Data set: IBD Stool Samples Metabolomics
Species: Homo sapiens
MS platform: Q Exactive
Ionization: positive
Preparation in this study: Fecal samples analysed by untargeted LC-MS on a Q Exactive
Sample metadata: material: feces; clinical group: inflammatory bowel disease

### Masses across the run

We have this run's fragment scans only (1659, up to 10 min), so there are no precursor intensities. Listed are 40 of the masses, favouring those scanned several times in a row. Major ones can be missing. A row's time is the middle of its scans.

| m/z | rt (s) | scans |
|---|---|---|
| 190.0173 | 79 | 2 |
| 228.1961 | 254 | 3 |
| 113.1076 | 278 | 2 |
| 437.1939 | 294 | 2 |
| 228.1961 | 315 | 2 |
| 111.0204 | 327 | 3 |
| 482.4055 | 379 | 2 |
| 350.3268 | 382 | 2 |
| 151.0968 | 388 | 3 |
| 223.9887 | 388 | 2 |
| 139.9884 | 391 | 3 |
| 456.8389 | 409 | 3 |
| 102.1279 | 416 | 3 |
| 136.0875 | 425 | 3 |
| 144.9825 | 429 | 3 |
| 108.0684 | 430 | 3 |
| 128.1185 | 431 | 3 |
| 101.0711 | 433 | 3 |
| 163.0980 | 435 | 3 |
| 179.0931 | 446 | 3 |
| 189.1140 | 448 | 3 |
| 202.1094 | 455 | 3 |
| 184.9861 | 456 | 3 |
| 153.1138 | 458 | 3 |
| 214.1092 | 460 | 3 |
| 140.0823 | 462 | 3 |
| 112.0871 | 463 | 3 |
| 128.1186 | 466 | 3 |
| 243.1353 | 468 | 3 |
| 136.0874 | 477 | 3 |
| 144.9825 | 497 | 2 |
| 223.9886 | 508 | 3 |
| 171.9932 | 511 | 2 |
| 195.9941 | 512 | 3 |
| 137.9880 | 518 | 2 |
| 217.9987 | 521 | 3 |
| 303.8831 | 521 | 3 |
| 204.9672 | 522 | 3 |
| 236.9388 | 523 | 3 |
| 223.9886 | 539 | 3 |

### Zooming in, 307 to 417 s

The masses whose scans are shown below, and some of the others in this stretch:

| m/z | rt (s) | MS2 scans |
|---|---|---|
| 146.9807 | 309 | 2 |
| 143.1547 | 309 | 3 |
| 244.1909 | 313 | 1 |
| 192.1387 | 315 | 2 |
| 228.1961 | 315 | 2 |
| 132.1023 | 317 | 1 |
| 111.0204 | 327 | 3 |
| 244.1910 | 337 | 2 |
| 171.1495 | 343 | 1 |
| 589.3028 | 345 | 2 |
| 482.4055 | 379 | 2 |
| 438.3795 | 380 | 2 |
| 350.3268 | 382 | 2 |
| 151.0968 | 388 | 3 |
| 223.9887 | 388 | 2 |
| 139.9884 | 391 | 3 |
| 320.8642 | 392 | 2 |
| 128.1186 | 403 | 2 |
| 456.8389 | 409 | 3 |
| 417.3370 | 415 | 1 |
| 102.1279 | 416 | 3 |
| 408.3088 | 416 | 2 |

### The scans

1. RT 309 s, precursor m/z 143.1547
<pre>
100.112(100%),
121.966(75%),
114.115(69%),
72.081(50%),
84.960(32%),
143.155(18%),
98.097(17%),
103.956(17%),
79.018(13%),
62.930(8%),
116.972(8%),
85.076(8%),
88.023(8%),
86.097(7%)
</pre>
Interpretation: The ion is C8H19N2+.
Assigned peaks:
- 72.081 = C4H10N+ (loss of C4H9N)
- 85.076 = C4H9N2+ (loss of C4H10)
- 86.097 = C5H12N+ (loss of C3H7N)
- 98.097 = C6H12N+ (loss of C2H7N)
- 100.112 = C6H14N+ (loss of C2H5N)
- 143.155 = precursor

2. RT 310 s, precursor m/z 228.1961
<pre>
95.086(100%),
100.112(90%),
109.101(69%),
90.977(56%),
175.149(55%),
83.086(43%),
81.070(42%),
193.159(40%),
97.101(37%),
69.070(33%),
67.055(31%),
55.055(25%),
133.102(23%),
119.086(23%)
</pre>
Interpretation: The ion is C13H26NO2+.
Assigned peaks:
- 55.055 = C4H7+
- 67.055 = C5H7+
- 69.070 = C5H9+
- 81.070 = C6H9+
- 83.086 = C6H11+
- 95.086 = C7H11+
- 97.101 = C7H13+
- 109.101 = C8H13+
- 119.086 = C9H11+
- 133.102 = C10H13+
- 175.149 = C13H19+ (loss of 2 H2O + NH3)
- 193.159 = C13H21O+ (loss of H2O + NH3)

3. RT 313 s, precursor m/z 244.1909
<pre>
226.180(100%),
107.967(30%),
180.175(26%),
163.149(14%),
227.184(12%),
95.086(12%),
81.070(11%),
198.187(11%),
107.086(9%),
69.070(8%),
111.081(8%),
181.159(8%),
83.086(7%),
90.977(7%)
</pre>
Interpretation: Likely formula C13H25NO3 ([M+H]+, ion C13H26NO3+). Class: Fatty Acyls.
Assigned peaks:
- 69.070 = C5H9+
- 81.070 = C6H9+
- 83.086 = C6H11+
- 95.086 = C7H11+
- 107.086 = C8H11+
- 111.081 = C7H11O+
- 163.149 = C12H19+
- 180.175 = C12H22N+ (loss of CH2O2 + H2O)
- 181.159 = C12H21O+ (loss of CH5NO2)
- 198.187 = C12H24NO+ (loss of CH2O2)
- 226.180 = C13H24NO2+ (loss of H2O)
Ranked candidates for C13H25NO3 [M+H]+:
- 13-amino-13-oxotridecanoic acid, NC(=O)CCCCCCCCCCCC(=O)O (in silico): 0.13
- N-Undecanoylglycine, CCCCCCCCCCC(=O)NCC(=O)O: 0.05
- none of these: 0.82

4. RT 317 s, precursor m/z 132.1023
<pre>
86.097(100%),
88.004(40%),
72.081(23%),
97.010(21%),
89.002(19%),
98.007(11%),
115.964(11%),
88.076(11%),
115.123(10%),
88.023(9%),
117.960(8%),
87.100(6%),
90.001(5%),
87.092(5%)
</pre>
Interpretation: Likely formula C6H13NO2 ([M+H]+, ion C6H14NO2+).
Assigned peaks:
- 72.081 = C4H10N+ (loss of C2H4O2)
- 86.097 = C5H12N+ (loss of CH2O2)
- 88.076 = C4H10NO+ (loss of C2H4O)
Ranked candidates for C6H13NO2 [M+H]+:
- Leucine, CC(C)CC(N)C(=O)O: 0.13
- Isoleucine, CCC(C)C(N)C(=O)O: 0.06
- Norleucine, CCCCC(N)C(=O)O: 0.04
- none of these: 0.77

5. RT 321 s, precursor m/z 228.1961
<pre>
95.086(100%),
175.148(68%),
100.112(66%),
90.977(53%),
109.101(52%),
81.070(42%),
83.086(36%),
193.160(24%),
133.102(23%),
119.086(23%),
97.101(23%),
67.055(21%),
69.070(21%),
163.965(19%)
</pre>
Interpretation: The ion is C13H26NO2+.
Assigned peaks:
- 67.055 = C5H7+
- 69.070 = C5H9+
- 81.070 = C6H9+
- 83.086 = C6H11+
- 95.086 = C7H11+
- 97.101 = C7H13+
- 100.112 = C6H14N+
- 109.101 = C8H13+
- 119.086 = C9H11+
- 133.102 = C10H13+
- 175.148 = C13H19+ (loss of 2 H2O + NH3)
- 193.160 = C13H21O+ (loss of H2O + NH3)

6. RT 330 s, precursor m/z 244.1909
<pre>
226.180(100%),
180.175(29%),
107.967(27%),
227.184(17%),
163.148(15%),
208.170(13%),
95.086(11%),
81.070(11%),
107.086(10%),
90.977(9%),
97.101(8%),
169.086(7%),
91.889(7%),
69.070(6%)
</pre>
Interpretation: Likely formula C13H25NO3 ([M+H]+, ion C13H26NO3+). Class: Fatty Acyls.
Assigned peaks:
- 69.070 = C5H9+
- 81.070 = C6H9+
- 95.086 = C7H11+
- 97.101 = C7H13+
- 107.086 = C8H11+
- 163.148 = C12H19+
- 180.175 = C12H22N+ (loss of CH2O2 + H2O)
- 208.170 = C13H22NO+ (loss of 2 H2O)
- 226.180 = C13H24NO2+ (loss of H2O)
Ranked candidates for C13H25NO3 [M+H]+:
- 13-amino-13-oxotridecanoic acid, NC(=O)CCCCCCCCCCCC(=O)O (in silico): 0.13
- N-Undecanoylglycine, CCCCCCCCCCC(=O)NCC(=O)O: 0.05
- none of these: 0.82

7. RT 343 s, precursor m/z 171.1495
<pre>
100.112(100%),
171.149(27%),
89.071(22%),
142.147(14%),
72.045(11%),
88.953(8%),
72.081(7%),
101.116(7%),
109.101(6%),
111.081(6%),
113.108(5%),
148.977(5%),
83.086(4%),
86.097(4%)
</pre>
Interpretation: Likely formula C9H18N2O ([M+H]+, ion C9H19N2O+).
Assigned peaks:
- 72.045 = C3H6NO+ (loss of C6H13N)
- 72.081 = C4H10N+ (loss of C5H9NO)
- 83.086 = C6H11+ (loss of C3H8N2O)
- 89.071 = C3H9N2O+ (loss of C6H10)
- 100.112 = C6H14N+ (loss of C3H5NO)
- 109.101 = C8H13+ (loss of CH6N2O)
- 111.081 = C7H11O+ (loss of C2H8N2)
- 113.108 = C6H13N2+ (loss of C3H6O)
- 171.149 = precursor
Ranked candidates for C9H18N2O [M+H]+:
- 3-amino-N-cyclohexylpropanamide, NCCC(=O)NC1CCCCC1: 0.04
- 1-Cyclohexyl-3-ethylurea, CCNC(=O)NC1CCCCC1: 0.04
- 2-amino-N-cyclohexylpropanamide, CC(N)C(=O)NC1CCCCC1: 0.03
- none of these: 0.89

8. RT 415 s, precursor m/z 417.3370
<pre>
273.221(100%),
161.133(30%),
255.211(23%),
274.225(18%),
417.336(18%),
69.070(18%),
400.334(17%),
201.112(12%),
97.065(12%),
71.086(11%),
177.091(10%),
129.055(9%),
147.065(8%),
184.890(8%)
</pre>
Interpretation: Likely formula C27H44O3 ([M+H]+, ion C27H45O3+). Class: Prenol lipids.
Assigned peaks:
- 69.070 = C5H9+
- 71.086 = C5H11+
- 97.065 = C6H9O+
- 129.055 = C6H9O3+
- 161.133 = C12H17+
- 177.091 = C11H13O2+
- 255.211 = C19H27+
- 273.221 = C19H29O+
- 400.334 = C27H44O2+•
- 417.336 = precursor
Ranked candidates for C27H44O3 [M+H]+:
- CC1CCC2(OC1)OC1CC3C4CCC5CCC(O)CC5(C)C4CCC3(C)C1C2C: 0.08
- Tigogenin, CC1CCC2(OC1)OC1CC3C4CCC5CC(O)CCC5(C)C4CCC3(C)C1C2C: 0.07
- none of these: 0.85

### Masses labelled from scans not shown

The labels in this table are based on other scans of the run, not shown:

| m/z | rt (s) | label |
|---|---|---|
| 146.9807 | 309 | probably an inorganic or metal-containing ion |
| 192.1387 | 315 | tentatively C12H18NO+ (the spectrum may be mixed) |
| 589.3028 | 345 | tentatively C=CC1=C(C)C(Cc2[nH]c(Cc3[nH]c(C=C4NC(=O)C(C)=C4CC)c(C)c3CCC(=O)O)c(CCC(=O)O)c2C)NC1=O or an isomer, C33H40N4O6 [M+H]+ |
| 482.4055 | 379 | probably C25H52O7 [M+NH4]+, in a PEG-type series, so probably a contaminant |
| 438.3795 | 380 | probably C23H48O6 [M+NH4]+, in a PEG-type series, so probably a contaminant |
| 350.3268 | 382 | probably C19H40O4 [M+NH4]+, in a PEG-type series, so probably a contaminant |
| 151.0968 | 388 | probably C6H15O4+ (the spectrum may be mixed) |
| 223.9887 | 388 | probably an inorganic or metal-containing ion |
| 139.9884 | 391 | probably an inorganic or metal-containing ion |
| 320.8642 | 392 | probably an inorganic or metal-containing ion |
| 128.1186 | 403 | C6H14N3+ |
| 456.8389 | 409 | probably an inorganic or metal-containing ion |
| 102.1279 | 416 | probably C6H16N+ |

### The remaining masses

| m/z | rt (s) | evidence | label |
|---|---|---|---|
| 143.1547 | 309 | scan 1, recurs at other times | C8H19N2+ (perhaps background, or a peak's tail) |
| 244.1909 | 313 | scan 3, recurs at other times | probably C13H25NO3 [M+H]+ (perhaps background, or a peak's tail) |
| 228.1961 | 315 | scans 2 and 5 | C13H26NO2+ |
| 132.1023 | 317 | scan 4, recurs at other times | probably C6H13NO2 [M+H]+ (perhaps background, or a peak's tail) |
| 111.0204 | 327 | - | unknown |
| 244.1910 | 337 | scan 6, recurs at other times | probably C13H25NO3 [M+H]+ (perhaps background, or a peak's tail) |
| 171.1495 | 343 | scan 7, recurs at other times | probably C9H18N2O [M+H]+ (perhaps background, or a peak's tail) |
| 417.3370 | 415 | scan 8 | probably C27H44O3 [M+H]+ |
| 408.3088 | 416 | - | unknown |